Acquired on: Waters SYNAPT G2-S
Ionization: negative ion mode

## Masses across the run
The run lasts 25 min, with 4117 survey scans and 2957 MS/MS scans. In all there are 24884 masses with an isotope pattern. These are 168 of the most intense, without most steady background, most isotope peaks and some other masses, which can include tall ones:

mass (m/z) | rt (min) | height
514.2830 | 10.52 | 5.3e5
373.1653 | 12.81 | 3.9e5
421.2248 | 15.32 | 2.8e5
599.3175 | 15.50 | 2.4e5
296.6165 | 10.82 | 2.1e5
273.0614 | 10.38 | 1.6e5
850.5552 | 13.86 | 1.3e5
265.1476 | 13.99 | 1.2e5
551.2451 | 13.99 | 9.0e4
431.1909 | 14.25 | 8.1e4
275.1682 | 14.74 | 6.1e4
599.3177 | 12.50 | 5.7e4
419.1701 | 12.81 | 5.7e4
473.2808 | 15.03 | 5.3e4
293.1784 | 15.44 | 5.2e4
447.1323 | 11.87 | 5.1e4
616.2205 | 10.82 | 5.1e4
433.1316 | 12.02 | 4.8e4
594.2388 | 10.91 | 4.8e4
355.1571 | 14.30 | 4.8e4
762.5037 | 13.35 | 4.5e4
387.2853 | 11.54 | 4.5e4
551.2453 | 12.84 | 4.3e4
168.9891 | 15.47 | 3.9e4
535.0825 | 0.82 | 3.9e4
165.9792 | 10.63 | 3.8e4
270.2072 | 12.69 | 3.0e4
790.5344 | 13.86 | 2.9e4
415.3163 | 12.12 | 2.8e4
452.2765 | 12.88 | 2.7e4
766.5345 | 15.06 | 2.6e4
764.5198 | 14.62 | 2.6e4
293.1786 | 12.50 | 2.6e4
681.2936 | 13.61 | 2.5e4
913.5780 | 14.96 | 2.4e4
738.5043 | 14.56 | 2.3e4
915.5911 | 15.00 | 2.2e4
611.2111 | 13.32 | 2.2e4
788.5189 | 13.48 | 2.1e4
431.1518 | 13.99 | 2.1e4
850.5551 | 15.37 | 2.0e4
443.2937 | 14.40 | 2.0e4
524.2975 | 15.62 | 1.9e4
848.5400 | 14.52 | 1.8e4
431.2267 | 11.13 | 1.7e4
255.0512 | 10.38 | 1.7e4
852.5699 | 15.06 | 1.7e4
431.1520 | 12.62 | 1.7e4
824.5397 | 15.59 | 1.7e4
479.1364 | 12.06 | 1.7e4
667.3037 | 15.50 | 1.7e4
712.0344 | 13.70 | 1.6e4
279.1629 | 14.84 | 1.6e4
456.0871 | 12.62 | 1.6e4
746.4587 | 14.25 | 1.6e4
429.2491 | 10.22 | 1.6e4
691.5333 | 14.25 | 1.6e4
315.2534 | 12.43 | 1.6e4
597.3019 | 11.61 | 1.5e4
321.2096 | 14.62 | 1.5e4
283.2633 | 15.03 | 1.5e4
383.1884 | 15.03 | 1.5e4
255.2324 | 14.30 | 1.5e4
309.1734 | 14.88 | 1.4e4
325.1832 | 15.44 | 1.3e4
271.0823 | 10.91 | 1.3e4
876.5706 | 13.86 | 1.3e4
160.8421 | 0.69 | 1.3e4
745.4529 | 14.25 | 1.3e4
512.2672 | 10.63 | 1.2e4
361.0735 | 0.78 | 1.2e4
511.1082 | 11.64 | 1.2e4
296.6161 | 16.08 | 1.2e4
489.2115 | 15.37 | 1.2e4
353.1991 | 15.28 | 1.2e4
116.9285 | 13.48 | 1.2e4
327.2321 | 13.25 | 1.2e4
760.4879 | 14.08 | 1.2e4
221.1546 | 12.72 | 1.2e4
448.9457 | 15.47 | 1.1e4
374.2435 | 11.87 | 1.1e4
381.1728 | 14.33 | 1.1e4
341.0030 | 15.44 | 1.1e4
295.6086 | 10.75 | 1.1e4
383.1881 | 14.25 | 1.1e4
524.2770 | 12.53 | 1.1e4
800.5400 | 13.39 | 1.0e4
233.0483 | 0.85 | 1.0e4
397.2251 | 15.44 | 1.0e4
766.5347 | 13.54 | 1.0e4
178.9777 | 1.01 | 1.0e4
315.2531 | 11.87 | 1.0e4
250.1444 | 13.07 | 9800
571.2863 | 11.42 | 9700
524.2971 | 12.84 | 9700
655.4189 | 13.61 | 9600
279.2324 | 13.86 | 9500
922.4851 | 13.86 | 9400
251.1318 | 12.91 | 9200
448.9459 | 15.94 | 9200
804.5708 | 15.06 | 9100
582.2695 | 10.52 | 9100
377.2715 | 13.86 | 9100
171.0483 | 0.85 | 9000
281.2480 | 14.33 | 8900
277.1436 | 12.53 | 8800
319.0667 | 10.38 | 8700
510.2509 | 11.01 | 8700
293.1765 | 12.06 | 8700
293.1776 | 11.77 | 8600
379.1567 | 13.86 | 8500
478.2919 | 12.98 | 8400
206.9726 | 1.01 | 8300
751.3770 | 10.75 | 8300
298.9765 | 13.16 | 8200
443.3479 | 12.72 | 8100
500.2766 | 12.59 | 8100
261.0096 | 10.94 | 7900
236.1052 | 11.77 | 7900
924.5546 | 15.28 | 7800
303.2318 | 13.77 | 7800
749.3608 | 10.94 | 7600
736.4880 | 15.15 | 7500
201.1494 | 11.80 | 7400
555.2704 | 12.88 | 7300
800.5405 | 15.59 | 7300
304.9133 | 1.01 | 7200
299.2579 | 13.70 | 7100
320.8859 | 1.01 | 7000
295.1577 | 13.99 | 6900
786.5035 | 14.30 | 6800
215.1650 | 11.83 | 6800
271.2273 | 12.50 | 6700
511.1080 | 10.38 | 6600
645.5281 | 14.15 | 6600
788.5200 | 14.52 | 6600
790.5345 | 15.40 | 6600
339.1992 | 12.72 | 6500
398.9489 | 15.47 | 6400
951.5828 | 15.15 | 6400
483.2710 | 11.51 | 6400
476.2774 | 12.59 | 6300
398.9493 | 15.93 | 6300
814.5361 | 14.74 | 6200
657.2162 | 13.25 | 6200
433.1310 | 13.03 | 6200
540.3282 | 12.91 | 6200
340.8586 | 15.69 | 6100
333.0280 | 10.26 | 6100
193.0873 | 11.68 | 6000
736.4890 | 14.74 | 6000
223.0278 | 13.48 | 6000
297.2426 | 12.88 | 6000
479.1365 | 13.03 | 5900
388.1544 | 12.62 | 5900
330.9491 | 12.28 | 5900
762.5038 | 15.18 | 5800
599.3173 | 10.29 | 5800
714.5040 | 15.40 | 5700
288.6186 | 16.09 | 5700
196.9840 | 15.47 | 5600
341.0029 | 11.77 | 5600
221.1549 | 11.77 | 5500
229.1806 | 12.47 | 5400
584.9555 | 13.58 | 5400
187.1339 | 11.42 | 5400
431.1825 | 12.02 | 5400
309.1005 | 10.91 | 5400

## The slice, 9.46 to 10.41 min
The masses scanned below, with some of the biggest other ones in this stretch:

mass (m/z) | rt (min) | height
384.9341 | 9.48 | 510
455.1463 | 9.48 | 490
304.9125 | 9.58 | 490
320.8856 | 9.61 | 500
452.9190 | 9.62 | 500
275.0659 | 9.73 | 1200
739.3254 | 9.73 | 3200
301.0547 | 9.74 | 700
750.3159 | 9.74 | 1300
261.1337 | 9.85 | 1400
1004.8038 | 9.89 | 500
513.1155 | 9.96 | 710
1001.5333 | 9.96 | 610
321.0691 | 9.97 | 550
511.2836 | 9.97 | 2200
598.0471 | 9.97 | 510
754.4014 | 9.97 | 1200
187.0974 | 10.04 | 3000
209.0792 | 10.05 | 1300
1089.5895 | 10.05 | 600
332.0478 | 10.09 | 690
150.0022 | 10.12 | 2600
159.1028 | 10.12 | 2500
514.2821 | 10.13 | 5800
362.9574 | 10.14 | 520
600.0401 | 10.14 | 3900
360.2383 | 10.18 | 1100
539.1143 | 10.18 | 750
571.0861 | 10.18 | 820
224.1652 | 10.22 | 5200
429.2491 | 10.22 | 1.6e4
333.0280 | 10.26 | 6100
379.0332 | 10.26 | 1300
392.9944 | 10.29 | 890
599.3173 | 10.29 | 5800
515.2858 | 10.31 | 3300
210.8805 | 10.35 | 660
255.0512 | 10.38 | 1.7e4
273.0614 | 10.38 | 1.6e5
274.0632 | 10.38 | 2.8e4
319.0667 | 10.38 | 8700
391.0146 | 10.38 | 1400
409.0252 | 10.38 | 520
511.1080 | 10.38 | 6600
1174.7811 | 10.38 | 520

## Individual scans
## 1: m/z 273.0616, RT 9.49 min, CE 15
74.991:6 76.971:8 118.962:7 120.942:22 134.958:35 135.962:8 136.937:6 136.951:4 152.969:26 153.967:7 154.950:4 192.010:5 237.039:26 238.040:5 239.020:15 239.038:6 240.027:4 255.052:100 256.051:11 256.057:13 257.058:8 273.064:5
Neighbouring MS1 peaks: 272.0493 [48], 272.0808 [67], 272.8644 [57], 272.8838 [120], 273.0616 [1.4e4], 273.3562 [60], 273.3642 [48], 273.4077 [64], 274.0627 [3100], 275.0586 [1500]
Best ion formula, uncertain: C12H17O3S2-. Confidence 0.55.
Peak formulas, by exact mass: 273.064 C12H17O3S2- (precursor); 255.052 C12H15O2S2- (loss of H2O); 239.020 C11H11O2S2-; 152.969 C3H5O3S2-; 136.937 C2HO3S2-; 134.958 C3H3O2S2-; 120.942 C2HO2S2-; 118.962 C3H3OS2-; 76.971 CHO2S-; 74.991 C2H3OS-

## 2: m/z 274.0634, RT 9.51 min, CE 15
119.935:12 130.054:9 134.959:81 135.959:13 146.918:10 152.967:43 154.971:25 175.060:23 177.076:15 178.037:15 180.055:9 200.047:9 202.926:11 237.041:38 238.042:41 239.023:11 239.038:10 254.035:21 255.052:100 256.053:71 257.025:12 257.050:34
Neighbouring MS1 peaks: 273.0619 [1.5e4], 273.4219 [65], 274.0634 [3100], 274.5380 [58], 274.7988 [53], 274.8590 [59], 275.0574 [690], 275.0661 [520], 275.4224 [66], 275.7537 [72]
Precursor loses H2O to 256.053, 2 H2O to 238.042.

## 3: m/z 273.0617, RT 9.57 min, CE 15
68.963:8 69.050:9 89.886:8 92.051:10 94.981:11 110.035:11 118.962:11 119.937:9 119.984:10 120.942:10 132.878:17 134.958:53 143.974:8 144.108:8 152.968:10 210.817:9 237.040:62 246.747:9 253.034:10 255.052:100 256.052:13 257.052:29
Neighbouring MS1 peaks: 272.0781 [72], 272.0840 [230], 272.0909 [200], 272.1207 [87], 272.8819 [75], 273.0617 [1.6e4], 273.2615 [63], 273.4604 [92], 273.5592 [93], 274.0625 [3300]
Precursor loses H2O to 255.052.

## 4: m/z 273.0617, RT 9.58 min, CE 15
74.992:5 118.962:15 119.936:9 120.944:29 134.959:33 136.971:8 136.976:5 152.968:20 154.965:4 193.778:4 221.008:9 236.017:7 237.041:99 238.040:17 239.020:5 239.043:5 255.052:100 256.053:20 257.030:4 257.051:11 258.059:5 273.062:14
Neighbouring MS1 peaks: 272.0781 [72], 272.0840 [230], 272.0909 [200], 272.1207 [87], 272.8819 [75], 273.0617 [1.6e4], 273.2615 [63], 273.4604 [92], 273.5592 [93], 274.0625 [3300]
Precursor loses H2O to 255.052, 2 H2O to 237.041.

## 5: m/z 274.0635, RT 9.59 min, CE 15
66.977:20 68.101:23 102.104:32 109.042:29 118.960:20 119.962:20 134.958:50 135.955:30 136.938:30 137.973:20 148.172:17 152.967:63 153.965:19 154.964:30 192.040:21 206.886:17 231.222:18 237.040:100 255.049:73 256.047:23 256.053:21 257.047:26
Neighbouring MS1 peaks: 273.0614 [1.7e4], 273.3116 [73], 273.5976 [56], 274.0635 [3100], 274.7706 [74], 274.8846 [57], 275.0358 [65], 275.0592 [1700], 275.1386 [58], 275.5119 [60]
No confident match or formula.

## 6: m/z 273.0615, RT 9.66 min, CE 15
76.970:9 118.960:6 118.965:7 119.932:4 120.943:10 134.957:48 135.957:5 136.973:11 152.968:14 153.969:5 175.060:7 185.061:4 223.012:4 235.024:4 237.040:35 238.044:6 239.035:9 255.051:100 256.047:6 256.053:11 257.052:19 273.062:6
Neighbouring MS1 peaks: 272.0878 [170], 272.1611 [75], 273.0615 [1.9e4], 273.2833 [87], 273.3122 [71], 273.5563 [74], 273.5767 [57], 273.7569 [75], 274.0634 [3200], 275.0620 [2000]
Best ion formula, uncertain: C12H17O3S2-. Confidence 0.55.
Peak formulas, by exact mass: 273.062 C12H17O3S2- (precursor); 255.051 C12H15O2S2- (loss of H2O); 237.040 C12H13OS2- (loss of 2 H2O); 152.968 C3H5O3S2-; 136.973 C3H5O2S2-; 134.957 C3H3O2S2-; 120.943 C2HO2S2-; 76.970 CHO2S-

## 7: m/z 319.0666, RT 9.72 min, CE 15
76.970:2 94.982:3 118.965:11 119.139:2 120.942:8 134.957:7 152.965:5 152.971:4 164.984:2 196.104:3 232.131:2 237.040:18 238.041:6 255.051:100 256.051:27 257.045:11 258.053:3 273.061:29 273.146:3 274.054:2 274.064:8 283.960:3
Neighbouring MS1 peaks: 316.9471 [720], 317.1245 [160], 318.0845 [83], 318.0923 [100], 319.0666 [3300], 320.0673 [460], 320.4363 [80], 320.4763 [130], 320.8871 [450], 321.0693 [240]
Precursor loses CH2O2 to 273.061, CH2O2 + H2O to 255.051.

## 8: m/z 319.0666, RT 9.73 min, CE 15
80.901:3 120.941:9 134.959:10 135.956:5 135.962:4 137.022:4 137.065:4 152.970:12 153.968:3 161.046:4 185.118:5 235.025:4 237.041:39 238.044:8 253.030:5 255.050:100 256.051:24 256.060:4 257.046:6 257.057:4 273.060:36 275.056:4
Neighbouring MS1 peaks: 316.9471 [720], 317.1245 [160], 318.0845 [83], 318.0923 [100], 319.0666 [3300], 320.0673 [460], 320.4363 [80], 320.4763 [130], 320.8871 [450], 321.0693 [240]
Formula candidates: C12H15O10- 0.30.

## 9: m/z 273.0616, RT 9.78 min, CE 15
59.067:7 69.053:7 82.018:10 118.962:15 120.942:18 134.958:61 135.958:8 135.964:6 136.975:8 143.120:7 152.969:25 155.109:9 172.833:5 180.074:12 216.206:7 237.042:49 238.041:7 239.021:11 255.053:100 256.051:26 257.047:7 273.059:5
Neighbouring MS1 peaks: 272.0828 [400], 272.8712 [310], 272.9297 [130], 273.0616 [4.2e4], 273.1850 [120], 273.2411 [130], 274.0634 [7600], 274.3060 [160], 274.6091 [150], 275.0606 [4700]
Best ion formula, uncertain: C12H17O3S2-. Confidence 0.55.
Peak formulas, by exact mass: 255.053 C12H15O2S2- (loss of H2O); 239.021 C11H11O2S2-; 237.042 C12H13OS2- (loss of 2 H2O); 152.969 C3H5O3S2-; 134.958 C3H3O2S2-; 120.942 C2HO2S2-; 118.962 C3H3OS2-

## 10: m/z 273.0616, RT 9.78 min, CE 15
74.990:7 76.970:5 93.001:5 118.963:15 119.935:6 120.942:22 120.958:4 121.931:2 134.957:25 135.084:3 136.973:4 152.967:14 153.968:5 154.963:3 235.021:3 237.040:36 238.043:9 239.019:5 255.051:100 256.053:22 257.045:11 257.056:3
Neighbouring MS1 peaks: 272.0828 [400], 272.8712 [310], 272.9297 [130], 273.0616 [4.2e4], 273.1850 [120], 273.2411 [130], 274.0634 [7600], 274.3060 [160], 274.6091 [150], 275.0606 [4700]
Best ion formula, uncertain: C12H17O3S2-. Confidence 0.55.
Peak formulas, by exact mass: 255.051 C12H15O2S2- (loss of H2O); 239.019 C11H11O2S2-; 152.967 C3H5O3S2-; 120.942 C2HO2S2-; 118.963 C3H3OS2-; 93.001 C2H5O2S-; 76.970 CHO2S-; 74.990 C2H3OS-

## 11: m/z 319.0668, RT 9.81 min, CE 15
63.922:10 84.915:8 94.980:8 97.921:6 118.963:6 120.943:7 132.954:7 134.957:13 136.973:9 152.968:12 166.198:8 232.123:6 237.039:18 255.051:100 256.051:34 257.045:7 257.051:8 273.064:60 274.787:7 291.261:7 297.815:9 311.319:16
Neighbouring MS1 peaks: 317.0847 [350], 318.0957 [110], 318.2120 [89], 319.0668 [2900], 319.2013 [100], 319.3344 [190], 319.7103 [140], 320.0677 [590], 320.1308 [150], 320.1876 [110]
Precursor loses CH2O2 to 273.064, CH2O2 + H2O to 255.051.

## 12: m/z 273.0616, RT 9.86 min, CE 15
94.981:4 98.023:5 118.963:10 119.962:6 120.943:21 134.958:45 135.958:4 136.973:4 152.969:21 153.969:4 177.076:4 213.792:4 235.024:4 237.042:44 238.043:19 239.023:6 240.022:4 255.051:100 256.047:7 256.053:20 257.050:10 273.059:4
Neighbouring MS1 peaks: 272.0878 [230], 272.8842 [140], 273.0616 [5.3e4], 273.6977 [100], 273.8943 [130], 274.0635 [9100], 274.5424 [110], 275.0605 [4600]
Best ion formula, uncertain: C12H17O3S2-. Confidence 0.55.
Peak formulas, by exact mass: 273.059 C12H17O3S2- (precursor); 255.051 C12H15O2S2- (loss of H2O); 237.042 C12H13OS2- (loss of 2 H2O); 152.969 C3H5O3S2-; 136.973 C3H5O2S2-; 134.958 C3H3O2S2-; 120.943 C2HO2S2-; 118.963 C3H3OS2-

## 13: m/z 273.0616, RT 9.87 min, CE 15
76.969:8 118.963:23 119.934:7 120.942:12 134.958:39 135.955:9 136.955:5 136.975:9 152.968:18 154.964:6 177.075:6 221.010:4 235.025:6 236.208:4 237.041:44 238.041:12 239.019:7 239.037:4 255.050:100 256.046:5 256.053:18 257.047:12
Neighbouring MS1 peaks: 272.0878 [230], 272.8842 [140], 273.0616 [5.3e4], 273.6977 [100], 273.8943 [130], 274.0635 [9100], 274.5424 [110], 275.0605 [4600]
Best ion formula, uncertain: C12H17O3S2-. Confidence 0.55.
Peak formulas, by exact mass: 255.050 C12H15O2S2- (loss of H2O); 239.019 C11H11O2S2-; 237.041 C12H13OS2- (loss of 2 H2O); 221.010 C11H9OS2-; 177.075 C11H13S- (loss of CH4O3S); 152.968 C3H5O3S2-; 134.958 C3H3O2S2-; 120.942 C2HO2S2-; 118.963 C3H3OS2-; 76.969 CHO2S-

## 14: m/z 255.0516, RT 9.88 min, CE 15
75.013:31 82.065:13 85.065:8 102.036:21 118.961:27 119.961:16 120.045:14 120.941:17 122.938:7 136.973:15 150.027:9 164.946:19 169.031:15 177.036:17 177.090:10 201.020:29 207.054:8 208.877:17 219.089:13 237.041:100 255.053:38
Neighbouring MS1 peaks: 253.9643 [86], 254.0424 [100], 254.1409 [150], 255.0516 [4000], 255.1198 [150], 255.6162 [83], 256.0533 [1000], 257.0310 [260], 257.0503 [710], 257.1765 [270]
This mass peaks at the same time as that of scan 1, whose fragments include this mass, so it may be a piece broken off in the ion source. Without that clue: Precursor loses H2O to 237.041, 3 H2O to 201.020.

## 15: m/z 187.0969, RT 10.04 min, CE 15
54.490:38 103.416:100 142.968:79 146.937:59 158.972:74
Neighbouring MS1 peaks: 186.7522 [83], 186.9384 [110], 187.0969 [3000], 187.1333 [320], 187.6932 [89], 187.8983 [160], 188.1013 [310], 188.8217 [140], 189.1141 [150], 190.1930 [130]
Ion formula C9H15O4-; adduct and structure open. Some main peaks are unassigned, so the spectrum may be mixed.

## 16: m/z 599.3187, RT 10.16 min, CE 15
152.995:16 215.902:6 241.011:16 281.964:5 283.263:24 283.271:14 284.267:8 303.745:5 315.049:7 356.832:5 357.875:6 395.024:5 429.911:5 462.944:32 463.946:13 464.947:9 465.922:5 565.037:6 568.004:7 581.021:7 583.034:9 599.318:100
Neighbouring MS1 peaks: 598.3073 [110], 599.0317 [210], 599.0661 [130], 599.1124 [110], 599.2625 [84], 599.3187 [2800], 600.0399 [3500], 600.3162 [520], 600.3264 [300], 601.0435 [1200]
Fragments are those of a lysophosphatidylinositol. Mass fits LPI 18:0, C27H53O12P, as [M-H]-.
Peak formulas, by exact mass: 599.318 C27H52O12P- (precursor); 315.049 C9H16O10P-; 283.263 C18H35O2-; 241.011 C6H10O8P-; 152.995 C3H6O5P-

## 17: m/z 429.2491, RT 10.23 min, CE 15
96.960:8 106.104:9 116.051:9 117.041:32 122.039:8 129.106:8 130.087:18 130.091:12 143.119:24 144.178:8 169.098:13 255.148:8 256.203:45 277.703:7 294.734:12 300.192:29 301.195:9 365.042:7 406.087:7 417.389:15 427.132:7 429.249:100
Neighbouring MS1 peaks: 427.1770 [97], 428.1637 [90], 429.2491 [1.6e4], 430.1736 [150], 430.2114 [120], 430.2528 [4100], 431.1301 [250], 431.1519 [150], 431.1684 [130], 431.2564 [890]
Best ion formula, uncertain: C23H33N4O4-.

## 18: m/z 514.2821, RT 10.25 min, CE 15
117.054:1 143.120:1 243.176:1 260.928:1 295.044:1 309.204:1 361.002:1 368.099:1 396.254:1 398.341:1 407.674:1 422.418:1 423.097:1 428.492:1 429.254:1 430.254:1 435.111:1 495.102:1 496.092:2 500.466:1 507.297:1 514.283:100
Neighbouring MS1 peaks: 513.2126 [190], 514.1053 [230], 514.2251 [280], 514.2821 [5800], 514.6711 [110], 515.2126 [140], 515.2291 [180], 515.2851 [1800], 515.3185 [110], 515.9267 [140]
Best ion formula, uncertain: C26H44NO7S-. A better scan would help confirm this.

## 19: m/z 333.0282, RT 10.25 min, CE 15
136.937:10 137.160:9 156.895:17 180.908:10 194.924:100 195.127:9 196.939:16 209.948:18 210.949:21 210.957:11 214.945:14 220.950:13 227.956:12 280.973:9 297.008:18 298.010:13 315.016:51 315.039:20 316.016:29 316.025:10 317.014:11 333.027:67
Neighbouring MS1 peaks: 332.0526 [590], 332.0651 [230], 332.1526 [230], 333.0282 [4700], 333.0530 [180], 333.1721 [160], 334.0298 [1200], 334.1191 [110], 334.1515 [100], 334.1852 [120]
Precursor loses 2 H2O to 297.008.

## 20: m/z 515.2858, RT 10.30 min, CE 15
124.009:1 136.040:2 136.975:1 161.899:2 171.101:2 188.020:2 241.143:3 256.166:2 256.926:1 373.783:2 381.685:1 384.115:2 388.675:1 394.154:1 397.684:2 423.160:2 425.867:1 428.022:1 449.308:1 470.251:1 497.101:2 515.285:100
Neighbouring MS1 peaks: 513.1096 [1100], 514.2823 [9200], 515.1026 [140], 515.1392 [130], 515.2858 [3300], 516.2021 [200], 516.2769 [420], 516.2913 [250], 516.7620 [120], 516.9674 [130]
Best ion formula, uncertain: C26H44NO7S-. What was isolated is the M+1 isotope of that ion.

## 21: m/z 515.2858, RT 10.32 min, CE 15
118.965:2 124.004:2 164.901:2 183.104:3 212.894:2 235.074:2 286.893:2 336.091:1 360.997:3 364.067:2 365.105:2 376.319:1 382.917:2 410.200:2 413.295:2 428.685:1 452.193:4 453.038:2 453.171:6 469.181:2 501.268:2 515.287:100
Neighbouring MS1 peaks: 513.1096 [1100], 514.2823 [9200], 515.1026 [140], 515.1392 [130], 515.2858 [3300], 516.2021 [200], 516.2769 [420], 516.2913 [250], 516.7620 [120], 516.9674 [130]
Best ion formula, uncertain: C26H44NO7S-. What was isolated is the M+1 isotope of that ion.

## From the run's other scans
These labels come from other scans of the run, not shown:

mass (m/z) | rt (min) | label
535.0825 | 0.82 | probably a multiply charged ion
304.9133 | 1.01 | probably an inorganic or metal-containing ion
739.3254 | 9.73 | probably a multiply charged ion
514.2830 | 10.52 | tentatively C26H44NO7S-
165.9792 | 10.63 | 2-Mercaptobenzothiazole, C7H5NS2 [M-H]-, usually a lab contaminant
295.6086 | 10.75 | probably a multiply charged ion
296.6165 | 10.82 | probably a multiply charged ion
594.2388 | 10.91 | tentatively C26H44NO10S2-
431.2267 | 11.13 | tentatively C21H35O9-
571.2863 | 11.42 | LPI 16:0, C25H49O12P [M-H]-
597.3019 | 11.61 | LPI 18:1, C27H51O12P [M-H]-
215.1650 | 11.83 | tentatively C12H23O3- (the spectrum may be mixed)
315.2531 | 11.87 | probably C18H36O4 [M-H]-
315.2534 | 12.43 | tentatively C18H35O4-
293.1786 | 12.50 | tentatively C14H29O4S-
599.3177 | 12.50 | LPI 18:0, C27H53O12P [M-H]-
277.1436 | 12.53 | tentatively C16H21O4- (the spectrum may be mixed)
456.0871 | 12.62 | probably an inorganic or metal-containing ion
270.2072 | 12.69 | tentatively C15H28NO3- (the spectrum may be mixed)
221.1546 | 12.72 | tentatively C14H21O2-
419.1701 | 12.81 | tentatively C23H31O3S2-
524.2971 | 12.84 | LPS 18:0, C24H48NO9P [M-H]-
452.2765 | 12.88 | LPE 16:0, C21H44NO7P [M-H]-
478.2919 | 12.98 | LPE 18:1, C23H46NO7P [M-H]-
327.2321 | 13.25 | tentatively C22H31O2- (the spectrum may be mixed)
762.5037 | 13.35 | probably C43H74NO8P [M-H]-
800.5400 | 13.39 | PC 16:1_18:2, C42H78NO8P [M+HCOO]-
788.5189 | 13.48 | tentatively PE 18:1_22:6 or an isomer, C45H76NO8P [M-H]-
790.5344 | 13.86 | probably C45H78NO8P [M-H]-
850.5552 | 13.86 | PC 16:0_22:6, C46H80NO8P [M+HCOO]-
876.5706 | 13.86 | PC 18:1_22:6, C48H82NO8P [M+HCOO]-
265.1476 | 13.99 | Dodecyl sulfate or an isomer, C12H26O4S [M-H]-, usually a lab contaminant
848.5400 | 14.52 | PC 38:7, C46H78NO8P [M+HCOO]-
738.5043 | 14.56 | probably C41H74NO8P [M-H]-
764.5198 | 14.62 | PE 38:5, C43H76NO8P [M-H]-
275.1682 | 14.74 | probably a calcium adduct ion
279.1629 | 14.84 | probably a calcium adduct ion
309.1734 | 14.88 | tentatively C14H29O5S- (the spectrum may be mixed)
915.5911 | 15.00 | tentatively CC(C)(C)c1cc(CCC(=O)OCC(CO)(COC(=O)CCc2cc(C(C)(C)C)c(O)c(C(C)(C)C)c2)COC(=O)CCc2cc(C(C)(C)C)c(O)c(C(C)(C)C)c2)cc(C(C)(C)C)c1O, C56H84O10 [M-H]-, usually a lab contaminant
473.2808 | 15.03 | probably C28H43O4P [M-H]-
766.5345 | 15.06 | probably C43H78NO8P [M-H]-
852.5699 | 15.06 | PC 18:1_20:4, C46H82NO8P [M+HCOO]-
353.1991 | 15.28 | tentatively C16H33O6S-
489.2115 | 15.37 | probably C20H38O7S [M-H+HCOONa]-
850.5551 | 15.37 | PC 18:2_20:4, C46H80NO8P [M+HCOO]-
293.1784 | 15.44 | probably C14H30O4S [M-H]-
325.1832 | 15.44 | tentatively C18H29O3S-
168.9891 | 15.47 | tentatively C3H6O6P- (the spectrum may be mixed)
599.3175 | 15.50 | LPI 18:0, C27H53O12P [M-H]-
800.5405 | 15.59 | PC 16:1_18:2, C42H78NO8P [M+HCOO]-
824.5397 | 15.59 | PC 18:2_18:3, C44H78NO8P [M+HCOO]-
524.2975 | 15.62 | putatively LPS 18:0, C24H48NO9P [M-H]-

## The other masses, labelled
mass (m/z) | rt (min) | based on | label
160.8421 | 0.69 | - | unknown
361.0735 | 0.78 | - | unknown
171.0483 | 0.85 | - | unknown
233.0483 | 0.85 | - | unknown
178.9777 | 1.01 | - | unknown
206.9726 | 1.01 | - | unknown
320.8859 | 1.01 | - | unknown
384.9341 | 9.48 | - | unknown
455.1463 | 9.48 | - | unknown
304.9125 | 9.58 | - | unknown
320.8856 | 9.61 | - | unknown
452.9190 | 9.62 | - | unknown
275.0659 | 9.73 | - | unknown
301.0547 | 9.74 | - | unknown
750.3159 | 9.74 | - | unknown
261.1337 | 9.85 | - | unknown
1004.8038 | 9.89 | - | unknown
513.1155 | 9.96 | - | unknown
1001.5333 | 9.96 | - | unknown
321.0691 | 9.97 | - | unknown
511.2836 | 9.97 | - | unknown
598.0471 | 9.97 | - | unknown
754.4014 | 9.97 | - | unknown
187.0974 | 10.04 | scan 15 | probably C9H15O4- (the spectrum may be mixed)
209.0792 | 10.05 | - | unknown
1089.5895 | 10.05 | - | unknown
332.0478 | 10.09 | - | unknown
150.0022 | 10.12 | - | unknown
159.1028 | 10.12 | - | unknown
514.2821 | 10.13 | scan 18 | tentatively C26H44NO7S-
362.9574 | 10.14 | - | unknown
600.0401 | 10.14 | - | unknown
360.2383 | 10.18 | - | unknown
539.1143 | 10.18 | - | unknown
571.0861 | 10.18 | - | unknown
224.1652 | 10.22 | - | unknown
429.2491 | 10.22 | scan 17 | tentatively C23H33N4O4-
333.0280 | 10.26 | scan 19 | unknown
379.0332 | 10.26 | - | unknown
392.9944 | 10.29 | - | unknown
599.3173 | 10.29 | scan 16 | LPI 18:0, C27H53O12P [M-H]-
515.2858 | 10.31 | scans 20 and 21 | perhaps an isotope peak of C26H44NO7S-
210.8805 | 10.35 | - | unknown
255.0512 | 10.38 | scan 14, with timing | probably an in-source fragment of the molecule that gives 273.0614 (tentatively C12H17O3S2-)
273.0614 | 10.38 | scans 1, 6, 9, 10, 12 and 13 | tentatively C12H17O3S2-
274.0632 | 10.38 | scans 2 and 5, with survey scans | probably an isotope peak of 273.0614
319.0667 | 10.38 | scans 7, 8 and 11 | unknown
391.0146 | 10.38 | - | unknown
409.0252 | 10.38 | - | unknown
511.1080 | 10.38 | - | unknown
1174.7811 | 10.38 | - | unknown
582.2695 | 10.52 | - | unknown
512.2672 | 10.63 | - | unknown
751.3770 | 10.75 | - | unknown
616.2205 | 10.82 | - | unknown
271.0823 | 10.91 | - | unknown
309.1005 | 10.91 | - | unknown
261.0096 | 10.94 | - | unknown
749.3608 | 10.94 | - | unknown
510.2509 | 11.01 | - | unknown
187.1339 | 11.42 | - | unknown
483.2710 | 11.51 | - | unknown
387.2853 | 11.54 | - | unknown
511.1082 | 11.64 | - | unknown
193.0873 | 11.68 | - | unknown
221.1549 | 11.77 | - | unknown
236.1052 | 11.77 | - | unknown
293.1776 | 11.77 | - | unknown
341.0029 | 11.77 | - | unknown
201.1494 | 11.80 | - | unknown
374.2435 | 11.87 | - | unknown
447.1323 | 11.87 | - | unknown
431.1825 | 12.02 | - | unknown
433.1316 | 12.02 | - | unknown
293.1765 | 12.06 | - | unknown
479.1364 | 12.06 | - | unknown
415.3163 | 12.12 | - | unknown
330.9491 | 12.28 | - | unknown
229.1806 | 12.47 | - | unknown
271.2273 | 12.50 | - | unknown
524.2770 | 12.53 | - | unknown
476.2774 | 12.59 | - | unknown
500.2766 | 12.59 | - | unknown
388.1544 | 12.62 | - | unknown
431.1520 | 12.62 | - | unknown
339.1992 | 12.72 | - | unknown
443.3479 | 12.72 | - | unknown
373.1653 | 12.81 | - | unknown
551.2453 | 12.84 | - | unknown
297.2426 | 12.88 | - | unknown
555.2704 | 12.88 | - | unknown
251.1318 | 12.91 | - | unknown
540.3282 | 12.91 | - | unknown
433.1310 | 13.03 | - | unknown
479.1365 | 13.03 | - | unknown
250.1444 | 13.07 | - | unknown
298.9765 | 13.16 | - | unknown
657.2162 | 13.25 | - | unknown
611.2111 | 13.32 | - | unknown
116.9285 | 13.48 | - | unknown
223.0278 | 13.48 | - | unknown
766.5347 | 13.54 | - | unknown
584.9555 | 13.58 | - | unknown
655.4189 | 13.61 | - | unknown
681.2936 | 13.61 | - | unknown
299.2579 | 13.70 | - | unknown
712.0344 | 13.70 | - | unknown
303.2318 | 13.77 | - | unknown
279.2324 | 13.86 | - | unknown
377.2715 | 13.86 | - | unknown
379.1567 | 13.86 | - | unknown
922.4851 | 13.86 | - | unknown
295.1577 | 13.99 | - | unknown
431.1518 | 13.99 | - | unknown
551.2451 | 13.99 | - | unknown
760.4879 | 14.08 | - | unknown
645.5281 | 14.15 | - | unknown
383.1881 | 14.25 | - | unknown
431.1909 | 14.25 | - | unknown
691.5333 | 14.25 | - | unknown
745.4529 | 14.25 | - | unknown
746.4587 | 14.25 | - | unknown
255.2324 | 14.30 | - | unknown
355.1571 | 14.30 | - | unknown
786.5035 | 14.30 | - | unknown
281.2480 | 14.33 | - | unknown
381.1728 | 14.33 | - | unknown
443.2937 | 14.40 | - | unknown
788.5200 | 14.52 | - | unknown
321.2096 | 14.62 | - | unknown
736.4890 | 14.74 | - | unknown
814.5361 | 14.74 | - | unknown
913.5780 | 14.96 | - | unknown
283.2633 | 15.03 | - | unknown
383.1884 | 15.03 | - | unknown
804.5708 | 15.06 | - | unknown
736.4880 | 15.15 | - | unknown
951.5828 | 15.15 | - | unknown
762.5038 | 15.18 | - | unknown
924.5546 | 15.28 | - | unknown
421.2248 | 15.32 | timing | probably [M-H]- of the molecule that gives 489.2115 (C20H38O7S)
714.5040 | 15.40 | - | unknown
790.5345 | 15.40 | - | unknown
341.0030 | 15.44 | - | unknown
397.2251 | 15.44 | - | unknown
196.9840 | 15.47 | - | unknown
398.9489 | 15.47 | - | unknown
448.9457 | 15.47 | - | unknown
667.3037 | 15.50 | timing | probably [M-H+HCOONa]- of the molecule that gives 599.3175 (LPI 18:0)
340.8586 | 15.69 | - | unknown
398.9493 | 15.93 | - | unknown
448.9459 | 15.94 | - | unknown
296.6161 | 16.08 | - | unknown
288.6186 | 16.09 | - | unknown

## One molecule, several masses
- At 15.37 min, 2 masses probably come from one molecule, C20H38O7S: 489.2115 [M-H+HCOONa]- and 421.2248 [M-H]-.
- At 15.50 min, 2 masses probably come from one molecule, LPI 18:0 (C27H53O12P): 599.3175 [M-H]- and 667.3037 [M-H+HCOONa]-.